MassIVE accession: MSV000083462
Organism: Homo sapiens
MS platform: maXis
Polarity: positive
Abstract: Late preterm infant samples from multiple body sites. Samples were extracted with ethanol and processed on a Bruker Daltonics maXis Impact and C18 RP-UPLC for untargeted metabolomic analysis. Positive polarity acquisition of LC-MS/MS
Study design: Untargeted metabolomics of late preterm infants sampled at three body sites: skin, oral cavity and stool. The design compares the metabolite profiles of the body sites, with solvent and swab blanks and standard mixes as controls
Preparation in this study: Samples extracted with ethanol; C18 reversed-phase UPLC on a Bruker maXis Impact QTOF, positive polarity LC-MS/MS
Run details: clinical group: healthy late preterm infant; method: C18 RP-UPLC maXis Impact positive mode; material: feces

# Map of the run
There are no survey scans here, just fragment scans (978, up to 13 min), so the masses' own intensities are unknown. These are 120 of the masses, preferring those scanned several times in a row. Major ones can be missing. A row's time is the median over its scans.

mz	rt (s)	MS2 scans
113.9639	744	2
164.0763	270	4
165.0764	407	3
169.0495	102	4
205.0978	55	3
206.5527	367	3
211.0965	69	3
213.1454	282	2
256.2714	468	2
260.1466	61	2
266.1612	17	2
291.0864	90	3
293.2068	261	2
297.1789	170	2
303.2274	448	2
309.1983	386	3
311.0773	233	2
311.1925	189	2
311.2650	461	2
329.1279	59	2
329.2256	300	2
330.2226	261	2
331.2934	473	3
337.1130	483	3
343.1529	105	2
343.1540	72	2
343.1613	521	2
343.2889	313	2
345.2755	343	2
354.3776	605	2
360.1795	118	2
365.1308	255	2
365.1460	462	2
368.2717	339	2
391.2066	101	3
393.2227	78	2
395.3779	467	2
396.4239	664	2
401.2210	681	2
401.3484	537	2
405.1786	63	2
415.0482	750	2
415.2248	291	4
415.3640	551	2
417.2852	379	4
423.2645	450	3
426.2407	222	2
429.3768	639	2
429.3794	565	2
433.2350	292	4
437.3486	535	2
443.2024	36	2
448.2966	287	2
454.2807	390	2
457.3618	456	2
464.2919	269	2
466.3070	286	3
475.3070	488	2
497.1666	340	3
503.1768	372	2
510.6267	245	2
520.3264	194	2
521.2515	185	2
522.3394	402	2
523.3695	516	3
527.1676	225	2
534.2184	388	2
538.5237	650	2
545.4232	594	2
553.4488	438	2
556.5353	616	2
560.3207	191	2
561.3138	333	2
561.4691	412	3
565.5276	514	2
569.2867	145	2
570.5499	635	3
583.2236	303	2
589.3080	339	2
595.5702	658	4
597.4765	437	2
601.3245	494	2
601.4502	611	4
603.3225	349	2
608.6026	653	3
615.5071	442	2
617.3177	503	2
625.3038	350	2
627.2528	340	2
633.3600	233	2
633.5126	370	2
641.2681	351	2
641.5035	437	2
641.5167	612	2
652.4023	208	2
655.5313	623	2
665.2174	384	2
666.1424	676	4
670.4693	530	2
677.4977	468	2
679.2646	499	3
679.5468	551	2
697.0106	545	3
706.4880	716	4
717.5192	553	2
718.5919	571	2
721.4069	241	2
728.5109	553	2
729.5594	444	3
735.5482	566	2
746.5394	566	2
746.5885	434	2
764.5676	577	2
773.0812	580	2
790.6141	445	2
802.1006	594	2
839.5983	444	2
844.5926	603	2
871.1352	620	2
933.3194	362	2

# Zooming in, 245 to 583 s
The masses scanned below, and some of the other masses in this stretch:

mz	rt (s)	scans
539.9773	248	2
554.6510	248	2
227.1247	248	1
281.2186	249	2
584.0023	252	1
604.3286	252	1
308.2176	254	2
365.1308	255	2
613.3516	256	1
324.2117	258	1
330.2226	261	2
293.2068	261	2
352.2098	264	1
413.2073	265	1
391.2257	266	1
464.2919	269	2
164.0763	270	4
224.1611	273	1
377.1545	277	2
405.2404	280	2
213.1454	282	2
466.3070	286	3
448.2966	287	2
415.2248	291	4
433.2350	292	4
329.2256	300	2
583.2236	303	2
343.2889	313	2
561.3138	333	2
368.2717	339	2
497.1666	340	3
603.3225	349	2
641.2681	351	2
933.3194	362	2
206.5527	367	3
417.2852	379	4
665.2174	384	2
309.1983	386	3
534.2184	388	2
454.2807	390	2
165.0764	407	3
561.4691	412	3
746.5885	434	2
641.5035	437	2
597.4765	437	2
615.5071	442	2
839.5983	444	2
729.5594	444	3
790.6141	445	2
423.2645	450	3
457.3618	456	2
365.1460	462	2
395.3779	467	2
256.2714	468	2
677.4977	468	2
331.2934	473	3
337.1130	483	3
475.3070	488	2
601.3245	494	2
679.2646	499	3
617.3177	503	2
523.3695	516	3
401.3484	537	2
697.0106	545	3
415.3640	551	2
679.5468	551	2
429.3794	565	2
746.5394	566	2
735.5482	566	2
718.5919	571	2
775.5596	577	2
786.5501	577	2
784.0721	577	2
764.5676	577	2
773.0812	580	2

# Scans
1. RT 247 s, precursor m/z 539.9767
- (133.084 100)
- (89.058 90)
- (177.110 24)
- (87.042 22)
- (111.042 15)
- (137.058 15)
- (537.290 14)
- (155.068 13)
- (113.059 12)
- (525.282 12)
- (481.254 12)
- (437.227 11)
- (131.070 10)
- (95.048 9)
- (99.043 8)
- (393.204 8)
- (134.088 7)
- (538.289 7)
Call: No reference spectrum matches. No confident formula. By mass alone: 89.058 C4H9O2+, 87.042 C4H7O2+. Commonly read as 89.058 (polyethylene glycol unit), though other structures fit.

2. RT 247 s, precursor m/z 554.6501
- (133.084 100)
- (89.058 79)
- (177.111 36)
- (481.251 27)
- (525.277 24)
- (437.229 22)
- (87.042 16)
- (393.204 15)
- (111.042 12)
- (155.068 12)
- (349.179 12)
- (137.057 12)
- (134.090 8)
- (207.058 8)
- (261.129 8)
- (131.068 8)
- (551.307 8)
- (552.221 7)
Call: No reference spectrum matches. No confident formula. By mass alone: 89.058 C4H9O2+, 87.042 C4H7O2+. Commonly read as 89.058 (polyethylene glycol unit), though other structures fit.

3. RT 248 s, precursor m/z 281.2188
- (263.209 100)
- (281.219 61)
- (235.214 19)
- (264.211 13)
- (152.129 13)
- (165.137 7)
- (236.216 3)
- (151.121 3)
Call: Best ion formula, uncertain: C16H29N2O2+.

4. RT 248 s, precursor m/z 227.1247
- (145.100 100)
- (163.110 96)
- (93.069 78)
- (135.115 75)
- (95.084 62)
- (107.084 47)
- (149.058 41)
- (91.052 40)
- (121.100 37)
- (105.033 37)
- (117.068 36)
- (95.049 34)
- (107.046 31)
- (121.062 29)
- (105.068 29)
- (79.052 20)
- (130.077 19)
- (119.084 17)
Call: Best ion formula, uncertain: C10H20NaO4+. This spectrum alone may not be enough to confirm it.

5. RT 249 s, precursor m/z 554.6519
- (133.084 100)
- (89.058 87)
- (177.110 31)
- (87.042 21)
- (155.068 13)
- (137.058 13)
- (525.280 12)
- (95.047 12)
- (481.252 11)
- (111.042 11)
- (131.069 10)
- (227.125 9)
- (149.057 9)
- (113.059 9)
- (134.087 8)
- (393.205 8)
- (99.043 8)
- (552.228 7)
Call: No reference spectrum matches. No confident formula. By mass alone: 89.058 C4H9O2+. Commonly read as 89.058 (polyethylene glycol unit), though other structures fit.

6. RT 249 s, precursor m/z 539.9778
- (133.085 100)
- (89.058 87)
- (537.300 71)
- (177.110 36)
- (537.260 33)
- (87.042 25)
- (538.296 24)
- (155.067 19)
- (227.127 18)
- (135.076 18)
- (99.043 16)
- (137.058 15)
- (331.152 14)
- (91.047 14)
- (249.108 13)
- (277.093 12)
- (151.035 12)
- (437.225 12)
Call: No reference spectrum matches. No confident formula. By mass alone: 89.058 C4H9O2+, 87.042 C4H7O2+. Commonly read as 89.058 (polyethylene glycol unit), though other structures fit.

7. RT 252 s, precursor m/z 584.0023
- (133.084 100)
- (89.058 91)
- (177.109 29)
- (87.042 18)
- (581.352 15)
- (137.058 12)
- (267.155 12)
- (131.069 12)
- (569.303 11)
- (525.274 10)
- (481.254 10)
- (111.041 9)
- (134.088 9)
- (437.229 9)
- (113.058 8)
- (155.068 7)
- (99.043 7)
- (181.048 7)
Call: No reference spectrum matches. No confident formula. By mass alone: 87.042 C4H7O2+.

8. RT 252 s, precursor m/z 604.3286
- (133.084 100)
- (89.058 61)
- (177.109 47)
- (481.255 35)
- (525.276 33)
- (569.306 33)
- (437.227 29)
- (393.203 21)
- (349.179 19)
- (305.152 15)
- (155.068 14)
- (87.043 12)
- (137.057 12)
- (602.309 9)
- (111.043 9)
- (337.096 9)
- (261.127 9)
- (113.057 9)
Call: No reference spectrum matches. No confident formula. By mass alone: 89.058 C4H9O2+, 87.043 C4H7O2+. Commonly read as 89.058 (polyethylene glycol unit), though other structures fit.

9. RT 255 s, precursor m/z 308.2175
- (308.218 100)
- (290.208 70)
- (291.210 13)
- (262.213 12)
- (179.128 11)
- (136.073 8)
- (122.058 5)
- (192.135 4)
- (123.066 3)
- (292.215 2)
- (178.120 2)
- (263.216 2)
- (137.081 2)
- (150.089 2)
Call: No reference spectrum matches. No confident formula. Losses from the precursor: H2O to 290.208, CH2O2 to 262.213.

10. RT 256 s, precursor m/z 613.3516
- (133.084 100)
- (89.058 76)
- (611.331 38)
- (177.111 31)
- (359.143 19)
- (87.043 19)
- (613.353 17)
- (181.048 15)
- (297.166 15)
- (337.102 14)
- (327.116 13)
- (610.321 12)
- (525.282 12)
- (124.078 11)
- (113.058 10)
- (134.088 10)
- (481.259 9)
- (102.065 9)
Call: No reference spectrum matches. No confident formula. By mass alone: 87.043 C4H7O2+.

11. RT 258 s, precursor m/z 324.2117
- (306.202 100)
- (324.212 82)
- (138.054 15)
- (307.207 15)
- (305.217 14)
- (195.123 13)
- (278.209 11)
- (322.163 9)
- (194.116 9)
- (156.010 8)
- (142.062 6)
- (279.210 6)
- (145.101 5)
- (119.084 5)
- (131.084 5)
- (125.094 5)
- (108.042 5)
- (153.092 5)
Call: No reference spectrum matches. Tentative formulas, best first: C13H30N3O6+, score 0.65. If right, neutral C13H29N3O6, [M+H]+. Losses from the precursor: H2O to 306.202.

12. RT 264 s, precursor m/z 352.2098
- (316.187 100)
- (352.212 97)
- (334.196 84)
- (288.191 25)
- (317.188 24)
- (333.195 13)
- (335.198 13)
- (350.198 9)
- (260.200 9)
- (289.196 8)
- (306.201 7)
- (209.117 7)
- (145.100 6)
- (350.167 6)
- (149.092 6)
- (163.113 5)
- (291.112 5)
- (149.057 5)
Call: Best ion formula, uncertain: C19H30NO5+. This scan alone may not settle the call.

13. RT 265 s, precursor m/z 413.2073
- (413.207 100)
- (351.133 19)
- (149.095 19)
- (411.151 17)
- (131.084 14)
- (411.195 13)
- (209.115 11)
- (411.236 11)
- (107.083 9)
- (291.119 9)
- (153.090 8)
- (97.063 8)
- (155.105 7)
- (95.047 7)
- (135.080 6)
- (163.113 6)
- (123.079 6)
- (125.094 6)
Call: [M+NH4]+ of C20H29NO5S; a weak lead is latrunculin B, CC1=CC(=O)OC2CC(CCC(C)C=CCC1)OC(O)(C1CSC(=O)N1)C2 or something close to it. This scan alone may not settle the call.
Ranked candidates for C20H29NO5S [M+NH4]+: latrunculin B, CC1=CC(=O)OC2CC(CCC(C)C=CCC1)OC(O)(C1CSC(=O)N1)C2: 30%; COC1(C2CSC(=O)N2)CC2CC(CCCC=CCCC(C)=CC(=O)O2)O1: 3%; CC1(C)C=CCCC=CC(=O)OC2CC(CC1)OC(O)(C1CSC(=O)N1)C2: 3%; none of these: 64%

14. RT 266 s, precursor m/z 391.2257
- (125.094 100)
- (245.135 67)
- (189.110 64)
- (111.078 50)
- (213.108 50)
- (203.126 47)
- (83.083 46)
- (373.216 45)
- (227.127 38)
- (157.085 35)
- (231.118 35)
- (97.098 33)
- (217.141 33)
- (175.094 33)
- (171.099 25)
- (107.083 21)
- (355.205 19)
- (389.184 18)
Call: [M+H]+ of C20H32F2O5; probably Lubiprostone, CCCCC(F)(F)C1(O)CCC2C(CC(=O)C2CCCCCCC(=O)O)O1 or a near isomer. This scan alone may not settle the call.
Ranked candidates for C20H32F2O5 [M+H]+: Lubiprostone, CCCCC(F)(F)C1(O)CCC2C(CC(=O)C2CCCCCCC(=O)O)O1: 10%; none of these: 90%

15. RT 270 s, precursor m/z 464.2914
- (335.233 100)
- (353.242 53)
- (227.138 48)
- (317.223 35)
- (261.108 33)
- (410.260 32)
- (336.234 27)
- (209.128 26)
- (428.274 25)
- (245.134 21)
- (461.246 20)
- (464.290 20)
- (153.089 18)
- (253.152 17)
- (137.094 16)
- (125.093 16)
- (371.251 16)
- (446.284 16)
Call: Best ion formula, uncertain: C26H40NO6+. What was isolated is the M+2 isotope of that ion.

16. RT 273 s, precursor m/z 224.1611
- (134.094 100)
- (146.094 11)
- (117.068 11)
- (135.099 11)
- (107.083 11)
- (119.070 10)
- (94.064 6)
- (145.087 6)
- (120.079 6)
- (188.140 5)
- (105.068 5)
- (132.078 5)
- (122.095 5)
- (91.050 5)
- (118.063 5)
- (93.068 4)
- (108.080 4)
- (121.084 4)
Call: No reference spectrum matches. Tentative formulas, best first: C8H22N3O4+, score 0.64. If right, neutral C8H21N3O4, [M+H]+. By mass alone: 119.070 C5H11O3+.

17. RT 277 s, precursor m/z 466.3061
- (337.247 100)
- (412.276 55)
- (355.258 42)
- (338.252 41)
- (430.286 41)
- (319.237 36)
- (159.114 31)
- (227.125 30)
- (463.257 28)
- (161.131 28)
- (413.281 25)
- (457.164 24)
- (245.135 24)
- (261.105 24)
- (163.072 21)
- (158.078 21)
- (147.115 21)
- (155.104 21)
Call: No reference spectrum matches. No confident formula. Losses from the precursor: 2 H2O to 430.286, 3 H2O to 412.276.

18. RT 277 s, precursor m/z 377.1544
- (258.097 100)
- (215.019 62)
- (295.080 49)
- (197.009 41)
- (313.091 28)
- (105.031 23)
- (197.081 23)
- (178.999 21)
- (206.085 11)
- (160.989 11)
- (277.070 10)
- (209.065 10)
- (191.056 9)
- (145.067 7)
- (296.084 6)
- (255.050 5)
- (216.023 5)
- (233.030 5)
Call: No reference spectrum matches. Tentative formulas, best first: C15H25N2O9+, score 0.21.

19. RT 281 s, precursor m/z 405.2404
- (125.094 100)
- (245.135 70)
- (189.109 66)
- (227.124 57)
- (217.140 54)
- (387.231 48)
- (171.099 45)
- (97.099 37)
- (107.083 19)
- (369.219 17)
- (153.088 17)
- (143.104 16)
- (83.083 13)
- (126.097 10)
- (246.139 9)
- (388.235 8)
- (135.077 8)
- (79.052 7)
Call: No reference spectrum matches. No confident formula. Losses from the precursor: H2O to 387.231, 2 H2O to 369.219.

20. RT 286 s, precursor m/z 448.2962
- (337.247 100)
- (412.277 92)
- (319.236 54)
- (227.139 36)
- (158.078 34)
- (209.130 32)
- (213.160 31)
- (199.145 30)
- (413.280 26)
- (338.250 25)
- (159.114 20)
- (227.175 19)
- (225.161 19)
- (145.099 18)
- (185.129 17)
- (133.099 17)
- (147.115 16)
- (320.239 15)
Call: Best ion formula, uncertain: C22H42NO8+. This scan alone may not settle the call.

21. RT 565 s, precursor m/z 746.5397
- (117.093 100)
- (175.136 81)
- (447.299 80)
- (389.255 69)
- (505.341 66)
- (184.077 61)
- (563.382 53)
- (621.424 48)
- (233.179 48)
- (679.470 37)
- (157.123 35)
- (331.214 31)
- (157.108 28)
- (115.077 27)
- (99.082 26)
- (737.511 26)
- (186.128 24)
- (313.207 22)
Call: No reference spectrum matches. Tentative formulas, best first: C40H76NO11+, score 0.20. By mass alone: 117.093 C6H13O2+, 99.082 C6H11O+.

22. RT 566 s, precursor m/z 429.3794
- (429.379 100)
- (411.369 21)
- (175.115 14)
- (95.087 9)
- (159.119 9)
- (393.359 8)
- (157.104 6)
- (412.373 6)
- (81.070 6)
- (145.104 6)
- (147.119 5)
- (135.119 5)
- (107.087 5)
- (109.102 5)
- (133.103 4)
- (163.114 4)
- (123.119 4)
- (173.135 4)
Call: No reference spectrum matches. No confident formula. Losses from the precursor: H2O to 411.369, 2 H2O to 393.359. By mass alone: 109.102 C8H13+, 107.087 C8H11+, 95.087 C7H11+, 81.070 C6H9+.

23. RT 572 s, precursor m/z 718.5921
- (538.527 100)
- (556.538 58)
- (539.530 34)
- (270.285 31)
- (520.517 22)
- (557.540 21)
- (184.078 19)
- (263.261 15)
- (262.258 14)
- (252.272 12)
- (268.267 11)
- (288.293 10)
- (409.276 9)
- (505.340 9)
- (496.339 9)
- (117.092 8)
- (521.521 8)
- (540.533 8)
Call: Ion C40H80NO9+, likely [M+H]+ of C40H79NO9; structure open. This scan alone may not settle the call.

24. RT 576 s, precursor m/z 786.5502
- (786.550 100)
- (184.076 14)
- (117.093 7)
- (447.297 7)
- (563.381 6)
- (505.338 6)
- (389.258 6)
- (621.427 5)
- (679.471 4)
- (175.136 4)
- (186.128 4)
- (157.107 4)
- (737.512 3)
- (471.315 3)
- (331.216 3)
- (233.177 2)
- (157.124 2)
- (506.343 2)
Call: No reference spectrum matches. No confident formula. By mass alone: 117.093 C6H13O2+.

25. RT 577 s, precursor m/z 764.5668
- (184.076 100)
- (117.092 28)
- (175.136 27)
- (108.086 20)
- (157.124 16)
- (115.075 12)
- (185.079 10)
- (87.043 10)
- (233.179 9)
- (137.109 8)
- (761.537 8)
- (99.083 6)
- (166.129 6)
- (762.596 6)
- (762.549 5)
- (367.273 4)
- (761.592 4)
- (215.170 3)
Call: A weak lead: PC O-36:6, C44H78NO7P, [M+H]+. This scan alone may not settle the call.

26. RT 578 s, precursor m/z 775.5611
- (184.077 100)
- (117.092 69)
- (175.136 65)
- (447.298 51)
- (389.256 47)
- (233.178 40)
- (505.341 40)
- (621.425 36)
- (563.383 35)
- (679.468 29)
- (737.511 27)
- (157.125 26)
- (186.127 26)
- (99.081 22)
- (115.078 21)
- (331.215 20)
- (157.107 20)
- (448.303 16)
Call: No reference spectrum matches. No confident formula. By mass alone: 117.092 C6H13O2+.

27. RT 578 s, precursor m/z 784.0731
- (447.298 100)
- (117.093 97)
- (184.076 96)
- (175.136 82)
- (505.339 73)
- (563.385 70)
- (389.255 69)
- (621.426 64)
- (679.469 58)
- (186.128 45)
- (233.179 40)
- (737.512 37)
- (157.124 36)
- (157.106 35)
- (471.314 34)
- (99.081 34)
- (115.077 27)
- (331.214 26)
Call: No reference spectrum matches. No confident formula. By mass alone: 157.124 C9H17O2+, 115.077 C6H11O2+.

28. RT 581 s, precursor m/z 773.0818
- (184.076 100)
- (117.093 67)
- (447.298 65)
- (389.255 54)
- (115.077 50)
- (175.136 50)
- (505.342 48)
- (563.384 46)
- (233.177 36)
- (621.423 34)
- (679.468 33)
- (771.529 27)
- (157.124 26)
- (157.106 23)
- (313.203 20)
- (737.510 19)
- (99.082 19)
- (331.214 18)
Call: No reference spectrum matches. No confident formula. By mass alone: 157.124 C9H17O2+, 117.093 C6H13O2+, 115.077 C6H11O2+, 99.082 C6H11O+.

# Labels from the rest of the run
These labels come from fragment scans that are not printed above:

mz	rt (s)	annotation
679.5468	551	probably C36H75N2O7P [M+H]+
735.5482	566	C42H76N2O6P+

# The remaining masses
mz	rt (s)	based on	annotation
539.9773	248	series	probably an ethoxylated polymer, in a series 44.026 Da apart in neutral mass
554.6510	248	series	probably an ethoxylated polymer, in a series 44.026 Da apart in neutral mass
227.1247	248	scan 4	tentatively C10H20NaO4+
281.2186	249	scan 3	tentatively C16H29N2O2+
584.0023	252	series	probably an ethoxylated polymer, in a series 44.026 Da apart in neutral mass
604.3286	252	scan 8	no label
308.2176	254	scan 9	no label
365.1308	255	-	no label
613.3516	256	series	probably an ethoxylated polymer, in a series 44.026 Da apart in neutral mass
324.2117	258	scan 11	no label
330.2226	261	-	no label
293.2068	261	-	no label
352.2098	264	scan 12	tentatively C19H30NO5+
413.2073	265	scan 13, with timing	tentatively latrunculin B or an isomer, C20H29NO5S [M+NH4]+, though it may just be [M+Na]+ of the molecule that gives 391.2257 (likely Lubiprostone or an isomer)
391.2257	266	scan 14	likely Lubiprostone or an isomer, C20H32F2O5 [M+H]+
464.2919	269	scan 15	perhaps an isotope peak of C26H40NO6+
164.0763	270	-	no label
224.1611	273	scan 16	no label
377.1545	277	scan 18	no label
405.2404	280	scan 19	no label
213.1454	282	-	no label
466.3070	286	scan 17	no label
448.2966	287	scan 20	tentatively C22H42NO8+
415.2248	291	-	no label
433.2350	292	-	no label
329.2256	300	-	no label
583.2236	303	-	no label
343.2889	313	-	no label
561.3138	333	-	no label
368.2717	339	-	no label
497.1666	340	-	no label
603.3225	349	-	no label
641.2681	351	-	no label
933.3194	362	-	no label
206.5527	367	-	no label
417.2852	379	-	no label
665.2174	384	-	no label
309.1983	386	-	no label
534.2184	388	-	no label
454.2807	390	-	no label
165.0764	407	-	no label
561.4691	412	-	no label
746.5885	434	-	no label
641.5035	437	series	probably an ethoxylated polymer, in a series 44.026 Da apart in neutral mass
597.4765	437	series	probably an ethoxylated polymer, in a series 44.026 Da apart in neutral mass
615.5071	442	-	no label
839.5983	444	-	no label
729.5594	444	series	probably an ethoxylated polymer, in a series 44.026 Da apart in neutral mass
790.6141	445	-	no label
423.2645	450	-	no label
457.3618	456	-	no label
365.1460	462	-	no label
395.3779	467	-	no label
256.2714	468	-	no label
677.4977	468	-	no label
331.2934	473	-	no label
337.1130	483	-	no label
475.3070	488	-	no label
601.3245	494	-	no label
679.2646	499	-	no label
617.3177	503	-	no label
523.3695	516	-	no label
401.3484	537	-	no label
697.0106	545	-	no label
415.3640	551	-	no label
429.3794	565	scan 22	no label
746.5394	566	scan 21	no label
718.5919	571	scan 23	probably C40H79NO9 [M+H]+
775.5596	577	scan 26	no label
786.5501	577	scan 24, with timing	probably [M+Na]+ of the molecule that gives 764.5676 (tentatively PC O-36:6)
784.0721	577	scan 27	no label
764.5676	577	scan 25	tentatively PC O-36:6, C44H78NO7P [M+H]+
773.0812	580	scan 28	no label

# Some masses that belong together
- At 577 s, 2 masses probably come from one molecule, tentatively PC O-36:6 (C44H78NO7P): 764.5676 [M+H]+ and 786.5501 [M+Na]+.